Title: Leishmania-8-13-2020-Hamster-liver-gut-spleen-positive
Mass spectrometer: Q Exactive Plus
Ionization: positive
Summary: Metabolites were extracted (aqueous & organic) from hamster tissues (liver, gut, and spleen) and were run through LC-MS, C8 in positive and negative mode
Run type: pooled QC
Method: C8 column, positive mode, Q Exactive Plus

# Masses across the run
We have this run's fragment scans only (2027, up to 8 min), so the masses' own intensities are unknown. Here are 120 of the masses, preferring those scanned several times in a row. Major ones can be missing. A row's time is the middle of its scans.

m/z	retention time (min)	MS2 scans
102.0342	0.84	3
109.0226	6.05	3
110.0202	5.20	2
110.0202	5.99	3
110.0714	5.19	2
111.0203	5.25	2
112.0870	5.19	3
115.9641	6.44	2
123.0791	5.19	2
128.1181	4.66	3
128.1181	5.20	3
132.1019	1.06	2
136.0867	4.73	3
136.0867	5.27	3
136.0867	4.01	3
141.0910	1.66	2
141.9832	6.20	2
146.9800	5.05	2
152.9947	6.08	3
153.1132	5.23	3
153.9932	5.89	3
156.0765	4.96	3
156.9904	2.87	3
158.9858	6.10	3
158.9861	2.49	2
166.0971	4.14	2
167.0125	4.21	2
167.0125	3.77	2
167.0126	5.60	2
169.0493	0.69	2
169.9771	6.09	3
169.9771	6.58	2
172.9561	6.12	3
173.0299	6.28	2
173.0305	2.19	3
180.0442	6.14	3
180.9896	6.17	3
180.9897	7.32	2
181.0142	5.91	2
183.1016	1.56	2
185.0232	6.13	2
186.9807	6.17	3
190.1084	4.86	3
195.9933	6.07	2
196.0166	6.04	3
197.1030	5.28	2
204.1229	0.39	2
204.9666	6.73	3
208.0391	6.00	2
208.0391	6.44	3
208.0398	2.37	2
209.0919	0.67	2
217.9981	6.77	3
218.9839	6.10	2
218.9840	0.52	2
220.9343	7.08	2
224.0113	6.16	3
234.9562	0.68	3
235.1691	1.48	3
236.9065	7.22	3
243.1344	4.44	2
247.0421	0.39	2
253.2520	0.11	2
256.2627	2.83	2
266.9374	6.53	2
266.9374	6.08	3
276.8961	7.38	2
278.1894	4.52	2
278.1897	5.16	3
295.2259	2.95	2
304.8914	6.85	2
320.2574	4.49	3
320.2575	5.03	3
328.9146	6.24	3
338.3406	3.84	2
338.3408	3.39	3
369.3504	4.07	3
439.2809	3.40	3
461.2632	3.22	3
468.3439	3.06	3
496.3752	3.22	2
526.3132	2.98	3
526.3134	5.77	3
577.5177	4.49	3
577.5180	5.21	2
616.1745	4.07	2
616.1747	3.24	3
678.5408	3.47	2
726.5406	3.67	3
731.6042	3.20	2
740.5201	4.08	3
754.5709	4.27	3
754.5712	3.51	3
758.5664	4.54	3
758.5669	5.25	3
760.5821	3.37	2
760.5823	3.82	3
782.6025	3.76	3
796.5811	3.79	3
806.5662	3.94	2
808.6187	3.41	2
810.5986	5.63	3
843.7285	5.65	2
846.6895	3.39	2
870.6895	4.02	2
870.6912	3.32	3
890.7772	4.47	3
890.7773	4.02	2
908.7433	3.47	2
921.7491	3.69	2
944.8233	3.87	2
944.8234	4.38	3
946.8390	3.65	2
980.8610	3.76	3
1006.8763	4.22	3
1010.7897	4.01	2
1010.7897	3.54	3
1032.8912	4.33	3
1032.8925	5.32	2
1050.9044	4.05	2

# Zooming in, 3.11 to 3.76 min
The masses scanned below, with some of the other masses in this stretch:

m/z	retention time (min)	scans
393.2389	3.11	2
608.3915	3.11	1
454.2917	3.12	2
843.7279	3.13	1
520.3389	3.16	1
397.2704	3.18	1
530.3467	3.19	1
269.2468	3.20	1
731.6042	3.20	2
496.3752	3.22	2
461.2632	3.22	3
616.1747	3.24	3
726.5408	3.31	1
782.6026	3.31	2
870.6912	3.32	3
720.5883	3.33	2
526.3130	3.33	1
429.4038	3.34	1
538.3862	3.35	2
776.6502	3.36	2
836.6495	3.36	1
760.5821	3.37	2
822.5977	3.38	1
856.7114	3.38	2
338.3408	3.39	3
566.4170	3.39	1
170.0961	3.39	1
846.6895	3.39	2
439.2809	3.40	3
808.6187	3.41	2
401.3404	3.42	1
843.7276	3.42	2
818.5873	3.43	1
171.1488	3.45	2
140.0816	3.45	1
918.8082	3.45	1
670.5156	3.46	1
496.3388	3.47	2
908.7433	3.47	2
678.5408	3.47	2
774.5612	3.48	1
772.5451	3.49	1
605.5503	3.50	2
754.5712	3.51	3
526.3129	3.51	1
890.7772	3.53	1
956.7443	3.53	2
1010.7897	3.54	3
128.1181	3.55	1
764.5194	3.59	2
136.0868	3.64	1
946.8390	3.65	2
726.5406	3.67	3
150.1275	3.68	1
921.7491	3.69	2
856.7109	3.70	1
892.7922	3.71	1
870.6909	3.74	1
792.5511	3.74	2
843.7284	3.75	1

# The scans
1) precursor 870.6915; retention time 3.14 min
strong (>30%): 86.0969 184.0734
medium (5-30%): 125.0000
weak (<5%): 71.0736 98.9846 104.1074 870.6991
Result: Level 3: PC 42:2 | C50H96NO8P | [M+H]+.
Fragment ions:
- 86.0969 C5H12N+
- 125.0000 C2H6O4P+
- 184.0734 C5H15NO4P+
- 870.6991 C50H97NO8P+ (precursor)

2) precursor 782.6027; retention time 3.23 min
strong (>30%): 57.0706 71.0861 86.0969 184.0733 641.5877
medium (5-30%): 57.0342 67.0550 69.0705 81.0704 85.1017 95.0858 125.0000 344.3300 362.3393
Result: Tentative composition C45H85NO7P+. Another ion of the same compound would help confirm this.
Fragment ions:
- 57.0342 C3H5O+
- 57.0706 C4H9+
- 67.0550 C5H7+
- 69.0705 C5H9+
- 71.0861 C5H11+
- 81.0704 C6H9+
- 85.1017 C6H13+
- 86.0969 C5H12N+
- 95.0858 C7H11+
- 125.0000 C2H6O4P+
- 184.0733 C5H15NO4P+
- 641.5877 C43H77O3+

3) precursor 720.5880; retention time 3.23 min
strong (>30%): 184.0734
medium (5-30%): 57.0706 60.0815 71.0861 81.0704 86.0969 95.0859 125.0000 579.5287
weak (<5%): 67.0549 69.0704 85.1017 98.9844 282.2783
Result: Lipid: PC O-32:0 (C40H82NO7P, [M+H]+).
Fragment ions:
- 57.0706 C4H9+
- 60.0815 C3H10N+
- 71.0861 C5H11+
- 81.0704 C6H9+
- 86.0969 C5H12N+
- 95.0859 C7H11+
- 125.0000 C2H6O4P+
- 184.0734 C5H15NO4P+

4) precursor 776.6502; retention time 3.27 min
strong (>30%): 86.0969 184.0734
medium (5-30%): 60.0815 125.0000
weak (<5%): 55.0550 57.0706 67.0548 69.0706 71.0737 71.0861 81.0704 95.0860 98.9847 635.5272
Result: ether phosphatidylcholine; PC O-36:0; C44H90NO7P; [M+H]+.
Fragment ions:
- 57.0706 C4H9+
- 60.0815 C3H10N+
- 81.0704 C6H9+
- 86.0969 C5H12N+
- 125.0000 C2H6O4P+
- 184.0734 C5H15NO4P+

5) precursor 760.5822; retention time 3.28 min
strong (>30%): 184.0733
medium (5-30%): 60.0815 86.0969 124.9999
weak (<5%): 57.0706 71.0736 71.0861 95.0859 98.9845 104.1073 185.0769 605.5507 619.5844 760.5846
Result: Lipid: PC 34:1 (C42H82NO8P, [M+H]+). Sum composition; the individual chains are not resolved.
Fragment ions:
- 60.0815 C3H10N+
- 86.0969 C5H12N+
- 124.9999 C2H6O4P+
- 184.0733 C5H15NO4P+
- 760.5846 C42H83NO8P+ (precursor)

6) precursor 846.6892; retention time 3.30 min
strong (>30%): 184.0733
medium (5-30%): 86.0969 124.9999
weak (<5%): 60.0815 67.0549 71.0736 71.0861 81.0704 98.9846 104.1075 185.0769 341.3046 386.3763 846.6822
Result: PC 40:0, C48H96NO8P, [M+H]+; phosphatidylcholine by its class-specific fragments.
Fragment ions:
- 60.0815 C3H10N+
- 86.0969 C5H12N+
- 124.9999 C2H6O4P+
- 184.0733 C5H15NO4P+

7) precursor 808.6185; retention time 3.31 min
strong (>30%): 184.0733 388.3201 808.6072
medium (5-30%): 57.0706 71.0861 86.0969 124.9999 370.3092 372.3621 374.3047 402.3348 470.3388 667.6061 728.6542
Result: Tentative composition C47H87NO7P+. Another ion of the same compound would help confirm this.
Fragment ions:
- 57.0706 C4H9+
- 71.0861 C5H11+
- 86.0969 C5H12N+
- 124.9999 C2H6O4P+
- 184.0733 C5H15NO4P+
- 372.3621 C26H46N+
- 374.3047 C24H40NO2+
- 667.6061 C45H79O3+
- 728.6542 C47H86NO4+ (loss of HPO3)

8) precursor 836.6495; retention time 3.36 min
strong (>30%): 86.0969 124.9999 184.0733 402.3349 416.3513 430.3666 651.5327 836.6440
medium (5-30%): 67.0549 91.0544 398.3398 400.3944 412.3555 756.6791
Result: Small ions: 91.0544 C7H7+, 86.0969 C5H12N+, 67.0549 C5H7+.

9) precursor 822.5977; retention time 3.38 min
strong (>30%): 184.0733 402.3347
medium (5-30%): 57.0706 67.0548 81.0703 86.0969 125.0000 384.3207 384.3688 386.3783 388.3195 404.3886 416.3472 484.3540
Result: The ion is C47H85NO8P+. A better scan would help confirm this.
Fragment ions:
- 57.0706 C4H9+
- 67.0548 C5H7+
- 81.0703 C6H9+
- 86.0969 C5H12N+
- 125.0000 C2H6O4P+
- 184.0733 C5H15NO4P+
- 386.3783 C27H48N+
- 404.3886 C27H50NO+

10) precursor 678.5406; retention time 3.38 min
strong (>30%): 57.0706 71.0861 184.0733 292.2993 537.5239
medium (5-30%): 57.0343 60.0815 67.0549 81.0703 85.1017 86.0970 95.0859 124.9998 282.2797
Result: Tentative composition C37H77NO7P+.
Fragment ions:
- 57.0343 C3H5O+
- 57.0706 C4H9+
- 60.0815 C3H10N+
- 67.0549 C5H7+
- 71.0861 C5H11+
- 81.0703 C6H9+
- 85.1017 C6H13+
- 86.0970 C5H12N+
- 95.0859 C7H11+
- 124.9998 C2H6O4P+
- 184.0733 C5H15NO4P+
- 282.2797 C18H36NO+
- 537.5239 C35H69O3+

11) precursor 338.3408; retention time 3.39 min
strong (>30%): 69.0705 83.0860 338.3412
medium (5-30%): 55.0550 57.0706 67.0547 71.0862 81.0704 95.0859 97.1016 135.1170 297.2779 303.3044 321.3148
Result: The ion is C22H44NO+.
Fragment ions:
- 55.0550 C4H7+
- 57.0706 C4H9+
- 67.0547 C5H7+
- 69.0705 C5H9+
- 71.0862 C5H11+
- 81.0704 C6H9+
- 83.0860 C6H11+
- 95.0859 C7H11+
- 97.1016 C7H13+
- 135.1170 C10H15+
- 303.3044 C22H39+ (loss of H2O + NH3)
- 321.3148 C22H41O+ (loss of NH3)
- 338.3412 C22H44NO+ (precursor)

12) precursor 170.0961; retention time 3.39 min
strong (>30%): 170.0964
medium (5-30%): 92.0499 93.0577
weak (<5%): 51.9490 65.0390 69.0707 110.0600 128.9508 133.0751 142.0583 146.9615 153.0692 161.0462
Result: The ion is C12H12N+.
Fragment ions:
- 65.0390 C5H5+
- 92.0499 C6H6N+ (loss of C6H6)
- 93.0577 C6H7N+•
- 170.0964 C12H12N+ (precursor)

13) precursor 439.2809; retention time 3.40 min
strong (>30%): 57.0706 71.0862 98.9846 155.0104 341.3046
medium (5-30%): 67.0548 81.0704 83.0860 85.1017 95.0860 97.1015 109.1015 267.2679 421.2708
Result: Tentatively the lipid LPA 18:0 (C21H43O7P, [M+H]+).
Fragment ions:
- 57.0706 C4H9+
- 67.0548 C5H7+
- 71.0862 C5H11+
- 81.0704 C6H9+
- 83.0860 C6H11+
- 85.1017 C6H13+
- 95.0860 C7H11+
- 97.1015 C7H13+
- 98.9846 H4O4P+
- 109.1015 C8H13+
- 155.0104 C3H8O5P+
- 267.2679 C18H35O+
- 341.3046 C21H41O3+ (loss of H3PO4)
- 421.2708 C21H42O6P+ (loss of H2O)

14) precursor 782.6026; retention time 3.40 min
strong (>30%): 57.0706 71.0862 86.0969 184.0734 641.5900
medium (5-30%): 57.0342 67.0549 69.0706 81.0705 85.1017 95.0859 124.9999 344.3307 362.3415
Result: Tentative composition C45H85NO7P+. Another ion of the same compound would help confirm this.
Fragment ions:
- 57.0342 C3H5O+
- 57.0706 C4H9+
- 67.0549 C5H7+
- 69.0706 C5H9+
- 71.0862 C5H11+
- 81.0705 C6H9+
- 85.1017 C6H13+
- 86.0969 C5H12N+
- 95.0859 C7H11+
- 124.9999 C2H6O4P+
- 184.0734 C5H15NO4P+
- 344.3307 C24H42N+
- 362.3415 C24H44NO+
- 641.5900 C43H77O3+

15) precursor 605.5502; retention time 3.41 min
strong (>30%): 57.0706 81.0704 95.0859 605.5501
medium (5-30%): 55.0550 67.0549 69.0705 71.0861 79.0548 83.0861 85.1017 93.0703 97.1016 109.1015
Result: Ion C39H73O4+, likely [M+H-H2O]+ of C39H74O5; structure open.
Fragment ions:
- 55.0550 C4H7+
- 57.0706 C4H9+
- 67.0549 C5H7+
- 69.0705 C5H9+
- 71.0861 C5H11+
- 79.0548 C6H7+
- 81.0704 C6H9+
- 83.0861 C6H11+
- 85.1017 C6H13+
- 93.0703 C7H9+
- 95.0859 C7H11+
- 97.1016 C7H13+
- 109.1015 C8H13+
- 605.5501 C39H73O4+ (precursor)

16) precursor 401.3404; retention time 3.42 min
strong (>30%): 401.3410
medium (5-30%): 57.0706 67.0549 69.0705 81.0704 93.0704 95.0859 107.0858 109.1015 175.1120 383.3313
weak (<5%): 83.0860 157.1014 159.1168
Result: Tentatively 7-Oxocholesterol, CC(C)CCCC(C)C1CCC2C3C(=O)C=C4CC(O)CCC4(C)C3CCC12C or a related isomer (C27H44O2, [M+H]+).
Fragment ions:
- 57.0706 C4H9+
- 67.0549 C5H7+
- 69.0705 C5H9+
- 81.0704 C6H9+
- 83.0860 C6H11+
- 93.0704 C7H9+
- 95.0859 C7H11+
- 107.0858 C8H11+
- 109.1015 C8H13+
- 157.1014 C12H13+
- 159.1168 C12H15+
- 175.1120 C12H15O+
- 383.3313 C27H43O+ (loss of H2O)
- 401.3410 C27H45O2+ (precursor)

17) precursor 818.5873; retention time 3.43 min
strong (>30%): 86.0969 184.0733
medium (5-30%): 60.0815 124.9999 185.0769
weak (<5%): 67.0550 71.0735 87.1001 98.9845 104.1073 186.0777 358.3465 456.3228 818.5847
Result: Tentatively the lipid PC 36:2;O2 (C44H84NO10P, [M+H]+).
Fragment ions:
- 60.0815 C3H10N+
- 86.0969 C5H12N+
- 124.9999 C2H6O4P+
- 184.0733 C5H15NO4P+
- 818.5847 C44H85NO10P+ (precursor)

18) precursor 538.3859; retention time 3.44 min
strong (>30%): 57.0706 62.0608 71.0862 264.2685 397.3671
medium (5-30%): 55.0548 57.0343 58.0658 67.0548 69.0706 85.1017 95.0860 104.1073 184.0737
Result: The ion is C27H57NO7P+. Class: Glycerophospholipids.
Fragment ions:
- 55.0548 C4H7+
- 57.0343 C3H5O+
- 57.0706 C4H9+
- 58.0658 C3H8N+
- 62.0608 C2H8NO+
- 67.0548 C5H7+
- 69.0706 C5H9+
- 71.0862 C5H11+
- 85.1017 C6H13+
- 95.0860 C7H11+
- 104.1073 C5H14NO+
- 184.0737 C5H15NO4P+
- 264.2685 C18H34N+
- 397.3671 C25H49O3+

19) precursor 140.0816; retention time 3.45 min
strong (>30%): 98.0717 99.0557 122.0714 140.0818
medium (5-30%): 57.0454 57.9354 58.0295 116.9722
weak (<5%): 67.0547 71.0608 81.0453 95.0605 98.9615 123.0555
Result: The ion is C6H10N3O+.
Fragment ions:
- 57.0454 C2H5N2+ (loss of C4H5NO)
- 58.0295 C2H4NO+ (loss of C4H6N2)
- 98.0717 C4H8N3+ (loss of C2H2O)
- 99.0557 C4H7N2O+ (loss of C2H3N)
- 122.0714 C6H8N3+ (loss of H2O)
- 140.0818 C6H10N3O+ (precursor)

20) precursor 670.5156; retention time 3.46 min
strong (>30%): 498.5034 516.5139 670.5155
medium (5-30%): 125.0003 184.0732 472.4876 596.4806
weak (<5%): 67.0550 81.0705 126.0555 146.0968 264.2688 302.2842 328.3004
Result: Candidate ion formulas, none certain: C38H73NO6P+, score 0.70. Assuming C38H73NO6P+: assigned ions: 596.4806 C35H67NO4P+, 516.5139 C35H66NO+, 498.5034 C35H64N+, 472.4876 C33H62N+, 328.3004 C23H38N+, 264.2688 C18H34N+, 184.0732 C5H15NO4P+, 125.0003 C2H6O4P+.

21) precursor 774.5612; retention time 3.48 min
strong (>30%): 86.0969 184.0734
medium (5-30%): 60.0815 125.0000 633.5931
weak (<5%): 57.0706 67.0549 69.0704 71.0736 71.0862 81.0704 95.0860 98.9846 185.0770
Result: Ion C42H81NO9P+, likely [M+H]+ of C42H80NO9P; structure open. Class: Glycerophospholipids.
Fragment ions:
- 57.0706 C4H9+
- 60.0815 C3H10N+
- 67.0549 C5H7+
- 86.0969 C5H12N+
- 125.0000 C2H6O4P+
- 184.0734 C5H15NO4P+

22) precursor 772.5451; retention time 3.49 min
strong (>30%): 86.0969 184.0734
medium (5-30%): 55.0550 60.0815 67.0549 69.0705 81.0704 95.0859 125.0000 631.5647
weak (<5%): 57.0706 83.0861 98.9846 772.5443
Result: Small ions: 95.0859 C7H11+, 86.0969 C5H12N+, 81.0704 C6H9+, 69.0705 C5H9+, 67.0549 C5H7+, 60.0815 C3H10N+, 55.0550 C4H7+.

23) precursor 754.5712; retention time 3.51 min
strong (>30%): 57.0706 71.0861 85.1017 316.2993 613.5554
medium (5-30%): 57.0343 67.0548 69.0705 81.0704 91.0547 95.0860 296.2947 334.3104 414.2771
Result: Tentative composition C43H81NO7P+. Class: Glycerophospholipids.
Fragment ions:
- 57.0343 C3H5O+
- 57.0706 C4H9+
- 67.0548 C5H7+
- 69.0705 C5H9+
- 71.0861 C5H11+
- 81.0704 C6H9+
- 85.1017 C6H13+
- 91.0547 C7H7+
- 95.0860 C7H11+
- 296.2947 C19H38NO+
- 316.2993 C22H38N+
- 334.3104 C22H40NO+
- 414.2771 C22H41NO4P+
- 613.5554 C41H73O3+

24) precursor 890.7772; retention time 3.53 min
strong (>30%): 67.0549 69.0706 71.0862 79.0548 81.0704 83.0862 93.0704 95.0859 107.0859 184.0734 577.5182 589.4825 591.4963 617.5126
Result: Small ions: 107.0859 C8H11+, 95.0859 C7H11+, 93.0704 C7H9+, 83.0862 C6H11+, 81.0704 C6H9+, 79.0548 C6H7+, 71.0862 C5H11+, 69.0706 C5H9+, 67.0549 C5H7+.

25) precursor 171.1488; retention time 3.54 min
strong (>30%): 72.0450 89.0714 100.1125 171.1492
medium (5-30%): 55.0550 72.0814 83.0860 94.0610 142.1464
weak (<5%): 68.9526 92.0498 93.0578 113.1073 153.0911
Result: Ion C9H19N2O+, likely [M+H]+ of C9H18N2O; structure open.
Fragment ions:
- 55.0550 C4H7+
- 72.0450 C3H6NO+ (loss of C6H13N)
- 72.0814 C4H10N+ (loss of C5H9NO)
- 83.0860 C6H11+ (loss of C3H8N2O)
- 89.0714 C3H9N2O+ (loss of C6H10)
- 100.1125 C6H14N+ (loss of C3H5NO)
- 113.1073 C6H13N2+ (loss of C3H6O)
- 171.1492 C9H19N2O+ (precursor)

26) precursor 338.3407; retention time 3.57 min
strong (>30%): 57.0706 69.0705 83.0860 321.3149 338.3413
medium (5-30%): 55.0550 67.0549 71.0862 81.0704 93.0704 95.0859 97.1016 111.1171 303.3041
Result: Ion C22H44NO+, likely [M+H]+ of C22H43NO; structure open.
Fragment ions:
- 55.0550 C4H7+
- 57.0706 C4H9+
- 67.0549 C5H7+
- 69.0705 C5H9+
- 71.0862 C5H11+
- 81.0704 C6H9+
- 83.0860 C6H11+
- 93.0704 C7H9+
- 95.0859 C7H11+
- 97.1016 C7H13+
- 111.1171 C8H15+
- 303.3041 C22H39+ (loss of H2O + NH3)
- 321.3149 C22H41O+ (loss of NH3)
- 338.3413 C22H44NO+ (precursor)

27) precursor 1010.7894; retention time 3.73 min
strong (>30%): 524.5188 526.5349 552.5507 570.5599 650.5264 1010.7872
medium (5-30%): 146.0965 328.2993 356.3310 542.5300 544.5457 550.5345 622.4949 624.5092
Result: Small ions: 146.0965 C10H12N+.

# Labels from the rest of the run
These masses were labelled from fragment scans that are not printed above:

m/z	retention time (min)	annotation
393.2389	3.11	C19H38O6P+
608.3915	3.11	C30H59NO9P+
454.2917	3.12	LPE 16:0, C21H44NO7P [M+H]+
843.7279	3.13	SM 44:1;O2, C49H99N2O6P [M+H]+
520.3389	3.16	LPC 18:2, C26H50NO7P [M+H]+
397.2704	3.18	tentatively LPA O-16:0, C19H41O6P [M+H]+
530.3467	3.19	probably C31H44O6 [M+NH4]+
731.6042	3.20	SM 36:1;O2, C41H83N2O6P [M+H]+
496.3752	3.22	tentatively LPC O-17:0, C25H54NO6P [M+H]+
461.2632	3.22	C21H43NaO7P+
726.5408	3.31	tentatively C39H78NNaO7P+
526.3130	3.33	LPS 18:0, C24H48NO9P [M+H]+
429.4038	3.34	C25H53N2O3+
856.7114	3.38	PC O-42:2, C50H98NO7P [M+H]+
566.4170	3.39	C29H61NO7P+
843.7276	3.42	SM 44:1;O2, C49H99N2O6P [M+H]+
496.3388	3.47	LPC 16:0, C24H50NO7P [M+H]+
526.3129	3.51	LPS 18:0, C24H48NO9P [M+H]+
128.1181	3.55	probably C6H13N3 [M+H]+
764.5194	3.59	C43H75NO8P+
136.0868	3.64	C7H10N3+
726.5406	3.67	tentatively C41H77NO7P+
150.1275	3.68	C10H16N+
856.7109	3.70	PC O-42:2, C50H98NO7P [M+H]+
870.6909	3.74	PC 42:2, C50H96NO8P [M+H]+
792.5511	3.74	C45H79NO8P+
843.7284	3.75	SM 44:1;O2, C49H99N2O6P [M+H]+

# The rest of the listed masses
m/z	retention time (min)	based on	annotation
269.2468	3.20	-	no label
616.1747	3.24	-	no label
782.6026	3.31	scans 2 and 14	tentatively C45H85NO7P+
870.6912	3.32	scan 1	PC 42:2, C50H96NO8P [M+H]+
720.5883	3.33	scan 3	PC O-32:0, C40H82NO7P [M+H]+
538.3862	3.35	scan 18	C27H57NO7P+
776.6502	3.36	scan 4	PC O-36:0, C44H90NO7P [M+H]+
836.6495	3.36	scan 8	no label
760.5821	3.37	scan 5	PC 34:1, C42H82NO8P [M+H]+
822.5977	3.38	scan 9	probably C47H85NO8P+
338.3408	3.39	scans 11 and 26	probably C22H43NO [M+H]+
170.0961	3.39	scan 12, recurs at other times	C12H12N+ (perhaps background, or a peak's tail)
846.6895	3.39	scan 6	PC 40:0, C48H96NO8P [M+H]+
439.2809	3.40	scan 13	tentatively LPA 18:0, C21H43O7P [M+H]+
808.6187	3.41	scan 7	tentatively C47H87NO7P+
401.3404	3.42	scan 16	tentatively 7-Oxocholesterol or an isomer, C27H44O2 [M+H]+
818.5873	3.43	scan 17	tentatively PC 36:2;O2, C44H84NO10P [M+H]+
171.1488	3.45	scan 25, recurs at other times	probably C9H18N2O [M+H]+ (perhaps background, or a peak's tail)
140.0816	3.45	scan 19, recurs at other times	C6H10N3O+ (perhaps background, or a peak's tail)
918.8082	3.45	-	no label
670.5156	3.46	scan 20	no label
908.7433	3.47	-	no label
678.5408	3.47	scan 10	tentatively C37H77NO7P+
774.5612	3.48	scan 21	probably C42H80NO9P [M+H]+
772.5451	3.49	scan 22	no label
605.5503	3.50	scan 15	probably C39H74O5 [M+H-H2O]+
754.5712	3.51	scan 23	tentatively C43H81NO7P+
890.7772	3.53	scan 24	no label
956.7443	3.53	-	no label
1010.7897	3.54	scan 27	no label
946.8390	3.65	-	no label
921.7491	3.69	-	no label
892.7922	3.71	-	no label